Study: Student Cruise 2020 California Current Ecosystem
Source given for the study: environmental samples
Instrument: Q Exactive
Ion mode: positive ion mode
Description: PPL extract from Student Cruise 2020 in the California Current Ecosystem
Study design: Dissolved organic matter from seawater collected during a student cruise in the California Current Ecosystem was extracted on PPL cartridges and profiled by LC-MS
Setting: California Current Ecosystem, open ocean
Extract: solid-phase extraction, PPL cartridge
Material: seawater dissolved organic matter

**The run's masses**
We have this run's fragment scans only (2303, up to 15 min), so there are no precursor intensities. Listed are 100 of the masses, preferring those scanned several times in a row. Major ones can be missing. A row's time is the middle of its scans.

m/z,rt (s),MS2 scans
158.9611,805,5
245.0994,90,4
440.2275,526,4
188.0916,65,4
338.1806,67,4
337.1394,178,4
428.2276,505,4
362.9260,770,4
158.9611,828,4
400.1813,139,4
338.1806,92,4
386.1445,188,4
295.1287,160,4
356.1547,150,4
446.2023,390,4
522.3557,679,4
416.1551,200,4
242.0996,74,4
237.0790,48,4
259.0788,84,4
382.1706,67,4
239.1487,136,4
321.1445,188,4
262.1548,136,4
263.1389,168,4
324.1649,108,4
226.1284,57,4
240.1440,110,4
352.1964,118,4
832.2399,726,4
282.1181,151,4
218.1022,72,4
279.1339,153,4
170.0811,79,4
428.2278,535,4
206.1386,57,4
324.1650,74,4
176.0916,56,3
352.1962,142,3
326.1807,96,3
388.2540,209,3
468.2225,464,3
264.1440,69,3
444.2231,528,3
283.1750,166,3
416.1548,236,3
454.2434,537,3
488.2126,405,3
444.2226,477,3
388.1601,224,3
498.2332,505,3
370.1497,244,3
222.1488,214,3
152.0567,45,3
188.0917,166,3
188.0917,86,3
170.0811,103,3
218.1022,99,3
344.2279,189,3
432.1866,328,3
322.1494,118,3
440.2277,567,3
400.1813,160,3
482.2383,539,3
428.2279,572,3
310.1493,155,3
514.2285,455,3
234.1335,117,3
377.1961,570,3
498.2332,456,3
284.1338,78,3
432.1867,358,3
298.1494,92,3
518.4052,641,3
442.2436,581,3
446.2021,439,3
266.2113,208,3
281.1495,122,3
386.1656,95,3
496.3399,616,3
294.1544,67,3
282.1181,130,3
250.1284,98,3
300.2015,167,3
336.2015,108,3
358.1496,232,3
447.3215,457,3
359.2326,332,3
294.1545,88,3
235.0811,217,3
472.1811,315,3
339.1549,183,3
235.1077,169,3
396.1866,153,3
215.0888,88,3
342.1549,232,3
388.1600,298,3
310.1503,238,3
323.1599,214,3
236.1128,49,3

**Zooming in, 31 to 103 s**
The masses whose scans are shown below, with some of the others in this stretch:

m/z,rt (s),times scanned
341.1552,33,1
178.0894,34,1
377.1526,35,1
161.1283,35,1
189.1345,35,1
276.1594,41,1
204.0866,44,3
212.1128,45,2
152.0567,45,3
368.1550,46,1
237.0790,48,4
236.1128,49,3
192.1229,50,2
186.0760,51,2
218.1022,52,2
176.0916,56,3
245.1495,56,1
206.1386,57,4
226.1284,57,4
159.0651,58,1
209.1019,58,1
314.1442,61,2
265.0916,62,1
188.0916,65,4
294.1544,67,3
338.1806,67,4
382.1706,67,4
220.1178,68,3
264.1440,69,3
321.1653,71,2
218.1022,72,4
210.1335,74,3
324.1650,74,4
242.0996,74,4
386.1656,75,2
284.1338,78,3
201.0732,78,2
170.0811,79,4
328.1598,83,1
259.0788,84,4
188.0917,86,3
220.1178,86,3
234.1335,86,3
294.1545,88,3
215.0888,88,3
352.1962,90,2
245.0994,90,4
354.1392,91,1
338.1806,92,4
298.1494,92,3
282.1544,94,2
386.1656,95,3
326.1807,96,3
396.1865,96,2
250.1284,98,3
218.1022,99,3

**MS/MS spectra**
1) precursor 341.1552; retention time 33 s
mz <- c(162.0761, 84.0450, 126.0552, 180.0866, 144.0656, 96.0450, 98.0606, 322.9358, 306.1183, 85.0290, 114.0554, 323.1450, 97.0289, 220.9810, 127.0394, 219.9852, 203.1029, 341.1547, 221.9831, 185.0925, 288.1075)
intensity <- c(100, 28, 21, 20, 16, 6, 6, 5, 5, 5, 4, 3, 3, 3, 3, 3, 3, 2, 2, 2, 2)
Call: Ion C12H25N2O9+, likely [M+H]+ of C12H24N2O9; structure open.
Fragment ions: 341.1547: C12H25N2O9+ (precursor) | 306.1183: C12H20NO8+ loss of H2O + NH3 | 180.0866: C6H14NO5+ | 162.0761: C6H12NO4+ | 144.0656: C6H10NO3+ | 126.0552: C6H8NO2+ | 98.0606: C5H8NO+ | 96.0450: C5H6NO+ | 85.0290: C4H5O2+ | 84.0450: C4H6NO+

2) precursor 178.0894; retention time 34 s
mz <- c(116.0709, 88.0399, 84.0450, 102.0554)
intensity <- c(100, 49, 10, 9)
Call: Composition C7H16NO2S+; not identified further.
Ranked candidates for C7H16NO2S [M]+: (3-amino-4-methoxy-4-oxobutyl)-dimethylsulfanium, COC(=O)C(N)CC[S+](C)C: 0.31 | not listed: 0.69
Fragment ions: 116.0709: C5H10NO2+ loss of C2H6S | 102.0554: C4H8NO2+ loss of C3H8S | 88.0399: C3H6NO2+ loss of C4H10S | 84.0450: C4H6NO+

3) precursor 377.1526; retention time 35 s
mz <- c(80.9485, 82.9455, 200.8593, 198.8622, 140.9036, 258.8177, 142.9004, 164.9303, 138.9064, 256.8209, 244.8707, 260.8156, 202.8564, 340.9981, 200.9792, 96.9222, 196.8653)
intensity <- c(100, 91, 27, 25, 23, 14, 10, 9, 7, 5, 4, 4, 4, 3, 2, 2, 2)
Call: Composition C13H26N2NaO9+; not identified further. This ion alone may not settle the call. Some main peaks are unassigned, so the spectrum may be mixed.

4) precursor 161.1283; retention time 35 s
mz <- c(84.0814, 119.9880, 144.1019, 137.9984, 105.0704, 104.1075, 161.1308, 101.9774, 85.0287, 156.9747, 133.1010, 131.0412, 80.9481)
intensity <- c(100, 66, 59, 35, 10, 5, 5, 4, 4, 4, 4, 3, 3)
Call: Composition C7H17N2O2+; not identified further.
Fragment ions: 161.1308: C7H17N2O2+ (precursor) | 144.1019: C7H14NO2+ loss of NH3 | 104.1075: C5H14NO+ loss of C2H3NO | 85.0287: C4H5O2+ | 84.0814: C5H10N+ loss of C2H7NO2

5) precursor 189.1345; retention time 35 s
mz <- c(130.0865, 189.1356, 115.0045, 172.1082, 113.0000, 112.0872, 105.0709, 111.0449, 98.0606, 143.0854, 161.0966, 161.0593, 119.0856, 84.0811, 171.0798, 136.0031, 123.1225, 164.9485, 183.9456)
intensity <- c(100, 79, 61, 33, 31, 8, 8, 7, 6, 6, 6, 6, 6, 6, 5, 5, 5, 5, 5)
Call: Ion C7H17N4O2+, likely [M+H]+ of C7H16N4O2; structure open. Likely class: Carboxylic acids and derivatives.
Fragment ions: 189.1356: C7H17N4O2+ (precursor) | 172.1082: C7H14N3O2+ loss of NH3 | 130.0865: C6H12NO2+ loss of CH5N3 | 112.0872: C5H10N3+ loss of C2H7NO2 | 98.0606: C5H8NO+ loss of C2H9N3O | 84.0811: C5H10N+

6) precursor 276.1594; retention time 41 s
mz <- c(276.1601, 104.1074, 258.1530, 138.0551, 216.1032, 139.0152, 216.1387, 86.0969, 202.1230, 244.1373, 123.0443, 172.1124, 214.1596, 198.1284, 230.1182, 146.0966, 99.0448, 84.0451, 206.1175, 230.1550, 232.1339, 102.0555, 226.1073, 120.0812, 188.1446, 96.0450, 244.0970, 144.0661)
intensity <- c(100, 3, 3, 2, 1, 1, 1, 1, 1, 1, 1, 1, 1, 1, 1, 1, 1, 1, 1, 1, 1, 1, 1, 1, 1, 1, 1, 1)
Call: Composition C16H22NO3+; not identified further.
Fragment ions: 276.1601: C16H22NO3+ (precursor) | 232.1339: C14H18NO2+ loss of C2H4O | 230.1550: C15H20NO+ loss of CH2O2 | 230.1182: C14H16NO2+ loss of C2H6O | 216.1387: C14H18NO+ loss of C2H4O2 | 216.1032: C13H14NO2+ loss of C3H8O | 214.1596: C15H20N+ loss of CH2O3 | 206.1175: C12H16NO2+ loss of C4H6O | 202.1230: C13H16NO+ loss of C3H6O2 | 198.1284: C14H16N+ loss of C2H6O3 | 188.1446: C13H18N+ loss of C3H4O3 | 172.1124: C12H14N+ | 146.0966: C10H12N+ | 144.0661: C6H10NO3+ | 138.0551: C7H8NO2+ | 123.0443: C7H7O2+ | 120.0812: C8H10N+ | 104.1074: C5H14NO+ | 102.0555: C4H8NO2+ | 99.0448: C5H7O2+ | 96.0450: C5H6NO+ | 86.0969: C5H12N+ | 84.0451: C4H6NO+

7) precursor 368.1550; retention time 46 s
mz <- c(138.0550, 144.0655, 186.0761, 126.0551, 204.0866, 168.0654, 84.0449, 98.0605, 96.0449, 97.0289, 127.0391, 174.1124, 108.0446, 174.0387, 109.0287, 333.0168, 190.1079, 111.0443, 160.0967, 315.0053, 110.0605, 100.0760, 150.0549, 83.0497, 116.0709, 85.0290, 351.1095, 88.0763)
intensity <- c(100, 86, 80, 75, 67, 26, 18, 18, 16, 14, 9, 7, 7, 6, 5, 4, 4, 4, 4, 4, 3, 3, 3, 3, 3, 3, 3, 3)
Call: Ion C14H26NO10+, likely [M+H]+ of C14H25NO10; structure open.
Fragment ions: 204.0866: C8H14NO5+ | 190.1079: C8H16NO4+ | 186.0761: C8H12NO4+ | 174.1124: C8H16NO3+ | 168.0654: C8H10NO3+ | 160.0967: C7H14NO3+ | 144.0655: C6H10NO3+ | 138.0550: C7H8NO2+ | 127.0391: C6H7O3+ | 126.0551: C6H8NO2+ | 111.0443: C6H7O2+ | 109.0287: C6H5O2+ | 108.0446: C6H6NO+ | 98.0605: C5H8NO+ | 97.0289: C5H5O2+ | 96.0449: C5H6NO+ | 84.0449: C4H6NO+

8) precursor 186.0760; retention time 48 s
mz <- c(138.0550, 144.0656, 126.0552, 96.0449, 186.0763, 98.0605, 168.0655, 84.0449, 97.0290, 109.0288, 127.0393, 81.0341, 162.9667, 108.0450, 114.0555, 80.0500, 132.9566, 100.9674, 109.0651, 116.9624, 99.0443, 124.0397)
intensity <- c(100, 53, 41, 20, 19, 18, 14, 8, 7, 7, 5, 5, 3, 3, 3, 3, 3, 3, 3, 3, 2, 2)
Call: Composition C8H12NO4+; not identified further. Likely class: Organooxygen compounds. Possibly formed in the source.
Fragment ions: 186.0763: C8H12NO4+ (precursor) | 168.0655: C8H10NO3+ loss of H2O | 144.0656: C6H10NO3+ loss of C2H2O | 138.0550: C7H8NO2+ loss of CH4O2 | 127.0393: C6H7O3+ loss of C2H5NO | 126.0552: C6H8NO2+ loss of C2H4O2 | 109.0288: C6H5O2+ loss of C2H7NO2 | 98.0605: C5H8NO+ loss of C3H4O3 | 97.0290: C5H5O2+ loss of C3H7NO2 | 96.0449: C5H6NO+ loss of C3H6O3 | 84.0449: C4H6NO+ | 81.0341: C5H5O+

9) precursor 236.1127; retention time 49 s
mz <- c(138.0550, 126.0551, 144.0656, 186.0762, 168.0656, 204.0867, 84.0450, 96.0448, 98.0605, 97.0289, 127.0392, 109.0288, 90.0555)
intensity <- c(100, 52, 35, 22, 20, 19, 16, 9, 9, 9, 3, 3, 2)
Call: [M+H]+, C9H17NO6, OCC1OC(OC)C(NC(C)=O)C(O)C1O, Methyl 2-acetamido-2-deoxy-beta-D-glucopyranoside [level 2] Regioisomers cannot be ruled out by MS2. Belongs to Organic oxygen compounds > Organooxygen compounds.
Fragment ions: 204.0867: C8H14NO5+ HexNAc oxonium | 186.0762: C8H12NO4+ | 168.0656: C8H10NO3+ | 144.0656: C6H10NO3+ loss of C3H8O3 | 138.0550: C7H8NO2+ | 126.0551: C6H8NO2+ | 96.0448: C5H6NO+ | 84.0450: C4H6NO+

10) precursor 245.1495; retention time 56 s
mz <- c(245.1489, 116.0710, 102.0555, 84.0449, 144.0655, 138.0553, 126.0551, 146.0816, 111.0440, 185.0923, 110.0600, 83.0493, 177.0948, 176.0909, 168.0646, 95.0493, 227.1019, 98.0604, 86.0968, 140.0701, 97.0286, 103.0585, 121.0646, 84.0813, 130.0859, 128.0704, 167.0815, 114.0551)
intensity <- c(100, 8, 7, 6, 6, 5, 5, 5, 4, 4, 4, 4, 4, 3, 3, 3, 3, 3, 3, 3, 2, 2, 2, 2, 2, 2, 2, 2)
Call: Composition C11H21N2O4+; not identified further.
Fragment ions: 245.1489: C11H21N2O4+ (precursor) | 185.0923: C8H13N2O3+ loss of C3H8O | 167.0815: C8H11N2O2+ | 146.0816: C6H12NO3+ loss of C5H9NO | 144.0655: C6H10NO3+ | 140.0701: C7H10NO2+ | 130.0859: C6H12NO2+ | 128.0704: C6H10NO2+ | 126.0551: C6H8NO2+ | 121.0646: C8H9O+ | 116.0710: C5H10NO2+ | 114.0551: C5H8NO2+ | 111.0440: C6H7O2+ | 110.0600: C6H8NO+ | 102.0555: C4H8NO2+ | 98.0604: C5H8NO+ | 97.0286: C5H5O2+ | 95.0493: C6H7O+ | 86.0968: C5H12N+ | 84.0813: C5H10N+ | 84.0449: C4H6NO+ | 83.0493: C5H7O+

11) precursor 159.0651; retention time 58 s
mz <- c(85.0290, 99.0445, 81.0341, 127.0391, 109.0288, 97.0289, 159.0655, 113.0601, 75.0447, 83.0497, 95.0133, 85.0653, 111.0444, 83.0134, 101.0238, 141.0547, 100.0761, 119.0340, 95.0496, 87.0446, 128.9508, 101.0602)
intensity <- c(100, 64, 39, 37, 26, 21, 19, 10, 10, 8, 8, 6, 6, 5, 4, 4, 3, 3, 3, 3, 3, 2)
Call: Composition C7H11O4+; not identified further. Possibly formed in the source.
Fragment ions: 159.0655: C7H11O4+ (precursor) | 127.0391: C6H7O3+ loss of CH4O | 113.0601: C6H9O2+ loss of CH2O2 | 111.0444: C6H7O2+ loss of CH4O2 | 109.0288: C6H5O2+ | 101.0238: C4H5O3+ loss of C3H6O | 99.0445: C5H7O2+ loss of C2H4O2 | 97.0289: C5H5O2+ loss of C2H6O2 | 95.0133: C5H3O2+ | 85.0653: C5H9O+ loss of C2H2O3 | 85.0290: C4H5O2+ loss of C3H6O2 | 83.0497: C5H7O+ loss of C2H4O3 | 83.0134: C4H3O2+ loss of C3H8O2 | 81.0341: C5H5O+ loss of C2H6O3 | 75.0447: C3H7O2+ loss of C4H4O2

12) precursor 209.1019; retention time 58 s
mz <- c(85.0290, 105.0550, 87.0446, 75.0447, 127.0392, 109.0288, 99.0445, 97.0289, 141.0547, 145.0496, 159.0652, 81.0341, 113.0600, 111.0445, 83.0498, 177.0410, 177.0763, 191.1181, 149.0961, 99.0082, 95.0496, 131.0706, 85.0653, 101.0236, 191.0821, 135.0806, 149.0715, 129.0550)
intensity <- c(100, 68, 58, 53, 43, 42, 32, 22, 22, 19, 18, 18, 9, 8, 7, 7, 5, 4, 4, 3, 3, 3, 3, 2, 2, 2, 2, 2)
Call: Composition C8H17O6+; not identified further.
Fragment ions: 177.0763: C7H13O5+ loss of CH4O | 159.0652: C7H11O4+ | 145.0496: C6H9O4+ | 141.0547: C7H9O3+ | 127.0392: C6H7O3+ | 113.0600: C6H9O2+ | 111.0445: C6H7O2+ | 109.0288: C6H5O2+ | 105.0550: C4H9O3+ | 99.0445: C5H7O2+ | 97.0289: C5H5O2+ | 87.0446: C4H7O2+ | 85.0290: C4H5O2+ | 83.0498: C5H7O+ | 81.0341: C5H5O+ | 75.0447: C3H7O2+

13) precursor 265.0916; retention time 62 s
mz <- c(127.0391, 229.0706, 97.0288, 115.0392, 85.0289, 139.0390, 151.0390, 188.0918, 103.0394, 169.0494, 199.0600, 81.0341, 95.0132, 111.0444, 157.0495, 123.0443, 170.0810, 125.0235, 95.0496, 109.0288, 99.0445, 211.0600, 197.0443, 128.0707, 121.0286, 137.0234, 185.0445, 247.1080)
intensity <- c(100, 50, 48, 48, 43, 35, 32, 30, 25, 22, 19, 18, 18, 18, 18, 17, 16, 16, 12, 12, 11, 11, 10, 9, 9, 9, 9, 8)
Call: Composition C10H17O8+; not identified further.
Fragment ions: 229.0706: C10H13O6+ loss of 2 H2O | 211.0600: C10H11O5+ loss of 3 H2O | 199.0600: C9H11O5+ | 197.0443: C9H9O5+ | 185.0445: C8H9O5+ | 169.0494: C8H9O4+ | 157.0495: C7H9O4+ | 151.0390: C8H7O3+ | 139.0390: C7H7O3+ | 137.0234: C7H5O3+ | 127.0391: C6H7O3+ | 125.0235: C6H5O3+ | 123.0443: C7H7O2+ | 121.0286: C7H5O2+ | 115.0392: C5H7O3+ | 111.0444: C6H7O2+ | 109.0288: C6H5O2+ | 103.0394: C4H7O3+ | 99.0445: C5H7O2+ | 97.0288: C5H5O2+ | 95.0496: C6H7O+ | 95.0132: C5H3O2+ | 85.0289: C4H5O2+ | 81.0341: C5H5O+

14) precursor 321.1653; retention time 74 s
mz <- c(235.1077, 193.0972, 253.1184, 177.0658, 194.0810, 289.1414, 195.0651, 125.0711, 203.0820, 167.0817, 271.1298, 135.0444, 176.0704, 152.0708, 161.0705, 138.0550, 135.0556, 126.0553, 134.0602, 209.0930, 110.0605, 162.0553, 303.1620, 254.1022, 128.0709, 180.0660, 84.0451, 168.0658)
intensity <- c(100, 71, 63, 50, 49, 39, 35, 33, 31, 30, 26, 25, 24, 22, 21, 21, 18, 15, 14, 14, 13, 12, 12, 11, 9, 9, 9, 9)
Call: Ion C13H25N2O7+, likely [M+H]+ of C13H24N2O7; structure open.
Fragment ions: 271.1298: C12H19N2O5+ | 254.1022: C12H16NO5+ | 253.1184: C12H17N2O4+ | 235.1077: C12H15N2O3+ | 209.0930: C10H13N2O3+ | 203.0820: C11H11N2O2+ | 195.0651: C10H11O4+ | 194.0810: C10H12NO3+ | 193.0972: C10H13N2O2+ | 176.0704: C10H10NO2+ | 168.0658: C8H10NO3+ | 167.0817: C8H11N2O2+ | 162.0553: C9H8NO2+ | 161.0705: C9H9N2O+ | 152.0708: C8H10NO2+ | 138.0550: C7H8NO2+ | 135.0556: C7H7N2O+ | 135.0444: C8H7O2+ | 134.0602: C8H8NO+ | 128.0709: C6H10NO2+ | 126.0553: C6H8NO2+ | 125.0711: C6H9N2O+ | 110.0605: C6H8NO+ | 84.0451: C4H6NO+

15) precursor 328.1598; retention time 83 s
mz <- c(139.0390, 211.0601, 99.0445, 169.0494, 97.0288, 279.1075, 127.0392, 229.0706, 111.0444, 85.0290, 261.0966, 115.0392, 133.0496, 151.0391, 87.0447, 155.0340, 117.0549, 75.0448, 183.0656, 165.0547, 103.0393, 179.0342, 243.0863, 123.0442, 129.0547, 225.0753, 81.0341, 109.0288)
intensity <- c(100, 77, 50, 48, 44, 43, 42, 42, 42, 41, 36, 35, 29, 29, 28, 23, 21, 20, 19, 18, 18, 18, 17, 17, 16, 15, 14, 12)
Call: Ion C12H26NO9+, likely [M+NH4]+ of C12H22O9; structure open. Likely class: Organooxygen compounds.
Fragment ions: 279.1075: C11H19O8+ | 243.0863: C11H15O6+ | 229.0706: C10H13O6+ | 211.0601: C10H11O5+ | 183.0656: C9H11O4+ | 179.0342: C9H7O4+ | 169.0494: C8H9O4+ | 165.0547: C9H9O3+ | 155.0340: C7H7O4+ | 151.0391: C8H7O3+ | 139.0390: C7H7O3+ | 133.0496: C5H9O4+ | 129.0547: C6H9O3+ | 127.0392: C6H7O3+ | 123.0442: C7H7O2+ | 117.0549: C5H9O3+ | 115.0392: C5H7O3+ | 111.0444: C6H7O2+ | 109.0288: C6H5O2+ | 103.0393: C4H7O3+ | 99.0445: C5H7O2+ | 97.0288: C5H5O2+ | 87.0447: C4H7O2+ | 85.0290: C4H5O2+ | 81.0341: C5H5O+ | 75.0448: C3H7O2+

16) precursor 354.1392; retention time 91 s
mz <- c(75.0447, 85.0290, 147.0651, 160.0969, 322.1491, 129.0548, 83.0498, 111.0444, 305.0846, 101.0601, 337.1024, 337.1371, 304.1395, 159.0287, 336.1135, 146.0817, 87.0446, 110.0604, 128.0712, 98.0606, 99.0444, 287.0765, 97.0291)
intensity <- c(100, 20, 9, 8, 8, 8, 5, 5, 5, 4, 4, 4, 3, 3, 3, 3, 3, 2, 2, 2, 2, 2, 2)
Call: [M+NH4]+ of C13H20O10; a weak lead is COC1OC(C)C(O)C(O)C1OC1OC(C(=O)O)=CC(O)C1O or something close to it.
Fragment ions: 160.0969: C7H14NO3+ | 147.0651: C6H11O4+ | 129.0548: C6H9O3+ | 111.0444: C6H7O2+ | 101.0601: C5H9O2+ | 85.0290: C4H5O2+ | 83.0498: C5H7O+ | 75.0447: C3H7O2+

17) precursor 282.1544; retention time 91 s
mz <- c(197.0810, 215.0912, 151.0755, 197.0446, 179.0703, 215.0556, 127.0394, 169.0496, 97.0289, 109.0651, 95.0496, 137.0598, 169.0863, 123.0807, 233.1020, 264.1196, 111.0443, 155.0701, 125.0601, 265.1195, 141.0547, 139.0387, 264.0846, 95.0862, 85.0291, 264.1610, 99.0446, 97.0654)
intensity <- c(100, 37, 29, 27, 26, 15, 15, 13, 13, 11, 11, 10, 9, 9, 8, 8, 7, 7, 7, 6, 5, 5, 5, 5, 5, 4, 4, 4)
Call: Tentative composition C11H24NO7+.
Fragment ions: 233.1020: C10H17O6+ | 215.0912: C10H15O5+ | 197.0810: C10H13O4+ | 179.0703: C10H11O3+ | 169.0863: C9H13O3+ | 169.0496: C8H9O4+ | 155.0701: C8H11O3+ | 151.0755: C9H11O2+ | 141.0547: C7H9O3+ | 139.0387: C7H7O3+ | 137.0598: C8H9O2+ | 127.0394: C6H7O3+ | 125.0601: C7H9O2+ | 123.0807: C8H11O+ | 111.0443: C6H7O2+ | 109.0651: C7H9O+ | 97.0289: C5H5O2+ | 95.0862: C7H11+ | 95.0496: C6H7O+ | 85.0291: C4H5O2+

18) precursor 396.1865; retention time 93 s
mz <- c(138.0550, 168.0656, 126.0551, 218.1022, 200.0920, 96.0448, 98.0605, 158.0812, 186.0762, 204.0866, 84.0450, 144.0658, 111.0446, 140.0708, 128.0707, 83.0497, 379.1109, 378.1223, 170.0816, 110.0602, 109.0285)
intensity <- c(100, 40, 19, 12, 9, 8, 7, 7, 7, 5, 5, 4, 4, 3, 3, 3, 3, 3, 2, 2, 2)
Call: [M+H]+ of C16H29NO10; a weak lead is COC1OC(C)C(OC2OC(CO)C(O)C(OC)C2NC(C)=O)C(O)C1O or something close to it. Likely class: Organooxygen compounds.
Fragment ions: 218.1022: C9H16NO5+ | 204.0866: C8H14NO5+ | 200.0920: C9H14NO4+ | 186.0762: C8H12NO4+ | 168.0656: C8H10NO3+ | 158.0812: C7H12NO3+ | 144.0658: C6H10NO3+ | 138.0550: C7H8NO2+ | 126.0551: C6H8NO2+ | 111.0446: C6H7O2+ | 98.0605: C5H8NO+ | 96.0448: C5H6NO+ | 84.0450: C4H6NO+

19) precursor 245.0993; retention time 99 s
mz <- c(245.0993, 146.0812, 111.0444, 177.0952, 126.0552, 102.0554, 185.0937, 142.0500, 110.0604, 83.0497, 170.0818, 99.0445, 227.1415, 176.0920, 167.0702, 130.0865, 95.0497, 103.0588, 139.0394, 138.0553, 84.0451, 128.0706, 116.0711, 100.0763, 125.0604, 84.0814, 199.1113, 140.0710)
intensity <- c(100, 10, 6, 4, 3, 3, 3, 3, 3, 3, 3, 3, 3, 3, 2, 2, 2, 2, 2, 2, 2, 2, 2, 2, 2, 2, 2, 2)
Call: Fragments with one fitting formula: 170.0818 C8H12NO3+, 140.0710 C7H10NO2+, 138.0553 C7H8NO2+, 128.0706 C6H10NO2+, 126.0552 C6H8NO2+, 110.0604 C6H8NO+, 102.0554 C4H8NO2+, 95.0497 C6H7O+, 83.0497 C5H7O+. Formula: undetermined. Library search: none.

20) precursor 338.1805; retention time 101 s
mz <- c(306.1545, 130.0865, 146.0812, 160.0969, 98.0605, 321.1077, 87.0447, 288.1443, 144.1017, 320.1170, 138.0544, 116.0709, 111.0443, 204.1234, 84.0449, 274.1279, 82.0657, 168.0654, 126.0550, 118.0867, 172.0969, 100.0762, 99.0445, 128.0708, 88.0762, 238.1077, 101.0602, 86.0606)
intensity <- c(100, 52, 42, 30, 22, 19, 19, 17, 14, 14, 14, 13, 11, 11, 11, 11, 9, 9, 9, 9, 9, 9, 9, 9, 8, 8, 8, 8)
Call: Ion C14H28NO8+, likely [M+H]+ of C14H27NO8; structure open. Likely class: Organooxygen compounds.
Fragment ions: 288.1443: C13H22NO6+ | 238.1077: C12H16NO4+ | 204.1234: C9H18NO4+ | 172.0969: C8H14NO3+ | 168.0654: C8H10NO3+ | 160.0969: C7H14NO3+ | 146.0812: C6H12NO3+ | 144.1017: C7H14NO2+ | 138.0544: C7H8NO2+ | 130.0865: C6H12NO2+ | 128.0708: C6H10NO2+ | 126.0550: C6H8NO2+ | 118.0867: C5H12NO2+ | 116.0709: C5H10NO2+ | 111.0443: C6H7O2+ | 101.0602: C5H9O2+ | 100.0762: C5H10NO+ | 99.0445: C5H7O2+ | 98.0605: C5H8NO+ | 88.0762: C4H10NO+ | 87.0447: C4H7O2+ | 86.0606: C4H8NO+ | 84.0449: C4H6NO+ | 82.0657: C5H8N+

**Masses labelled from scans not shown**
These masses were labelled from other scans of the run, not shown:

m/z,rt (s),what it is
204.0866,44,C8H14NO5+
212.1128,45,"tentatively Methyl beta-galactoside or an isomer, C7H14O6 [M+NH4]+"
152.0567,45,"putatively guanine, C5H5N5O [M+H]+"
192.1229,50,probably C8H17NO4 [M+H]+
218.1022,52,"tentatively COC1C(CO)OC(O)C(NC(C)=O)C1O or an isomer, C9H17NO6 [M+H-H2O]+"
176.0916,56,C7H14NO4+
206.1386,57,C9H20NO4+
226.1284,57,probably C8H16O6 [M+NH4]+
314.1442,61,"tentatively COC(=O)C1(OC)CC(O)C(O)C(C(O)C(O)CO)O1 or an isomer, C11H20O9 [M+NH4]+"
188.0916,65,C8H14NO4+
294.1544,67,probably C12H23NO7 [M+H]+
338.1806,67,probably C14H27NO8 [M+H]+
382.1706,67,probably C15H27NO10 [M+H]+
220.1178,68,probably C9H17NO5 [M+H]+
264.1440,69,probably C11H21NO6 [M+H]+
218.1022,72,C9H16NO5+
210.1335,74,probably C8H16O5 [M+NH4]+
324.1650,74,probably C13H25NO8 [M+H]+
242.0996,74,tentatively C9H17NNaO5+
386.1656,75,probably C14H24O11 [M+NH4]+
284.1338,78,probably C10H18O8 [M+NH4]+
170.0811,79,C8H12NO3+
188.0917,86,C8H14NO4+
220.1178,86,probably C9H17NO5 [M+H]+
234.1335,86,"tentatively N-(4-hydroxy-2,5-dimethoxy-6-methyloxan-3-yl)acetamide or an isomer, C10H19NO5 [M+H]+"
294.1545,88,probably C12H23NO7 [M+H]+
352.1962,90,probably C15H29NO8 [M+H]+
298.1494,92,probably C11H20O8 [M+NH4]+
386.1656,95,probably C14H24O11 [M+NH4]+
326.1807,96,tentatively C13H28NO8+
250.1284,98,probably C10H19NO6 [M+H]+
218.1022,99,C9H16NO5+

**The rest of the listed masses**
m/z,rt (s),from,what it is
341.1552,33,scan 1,probably C12H24N2O9 [M+H]+
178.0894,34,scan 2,C7H16NO2S+
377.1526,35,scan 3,probably C13H26N2NaO9+ (the spectrum may be mixed)
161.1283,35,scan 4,C7H17N2O2+
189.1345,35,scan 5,probably C7H16N4O2 [M+H]+
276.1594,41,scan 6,C16H22NO3+
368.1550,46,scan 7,probably C14H25NO10 [M+H]+
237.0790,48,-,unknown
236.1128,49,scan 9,"putatively Methyl 2-acetamido-2-deoxy-beta-D-glucopyranoside, C9H17NO6 [M+H]+"
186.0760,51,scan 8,C8H12NO4+
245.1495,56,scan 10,C11H21N2O4+
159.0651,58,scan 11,C7H11O4+
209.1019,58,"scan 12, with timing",probably [M+H]+ of the molecule that gives 226.1284 (C8H16O6)
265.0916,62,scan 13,C10H17O8+
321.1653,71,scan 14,probably C13H24N2O7 [M+H]+
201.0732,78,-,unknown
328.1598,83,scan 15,probably C12H22O9 [M+NH4]+
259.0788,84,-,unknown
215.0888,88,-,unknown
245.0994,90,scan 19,unknown
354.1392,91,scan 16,"tentatively COC1OC(C)C(O)C(O)C1OC1OC(C(=O)O)=CC(O)C1O or an isomer, C13H20O10 [M+NH4]+"
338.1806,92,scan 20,probably C14H27NO8 [M+H]+
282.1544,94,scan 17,tentatively C11H24NO7+
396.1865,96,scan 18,"tentatively COC1OC(C)C(OC2OC(CO)C(O)C(OC)C2NC(C)=O)C(O)C1O or an isomer, C16H29NO10 [M+H]+"

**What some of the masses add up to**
- At 57 s, 2 masses probably come from one molecule, C8H16O6: 226.1284 [M+NH4]+ and 209.1019 [M+H]+.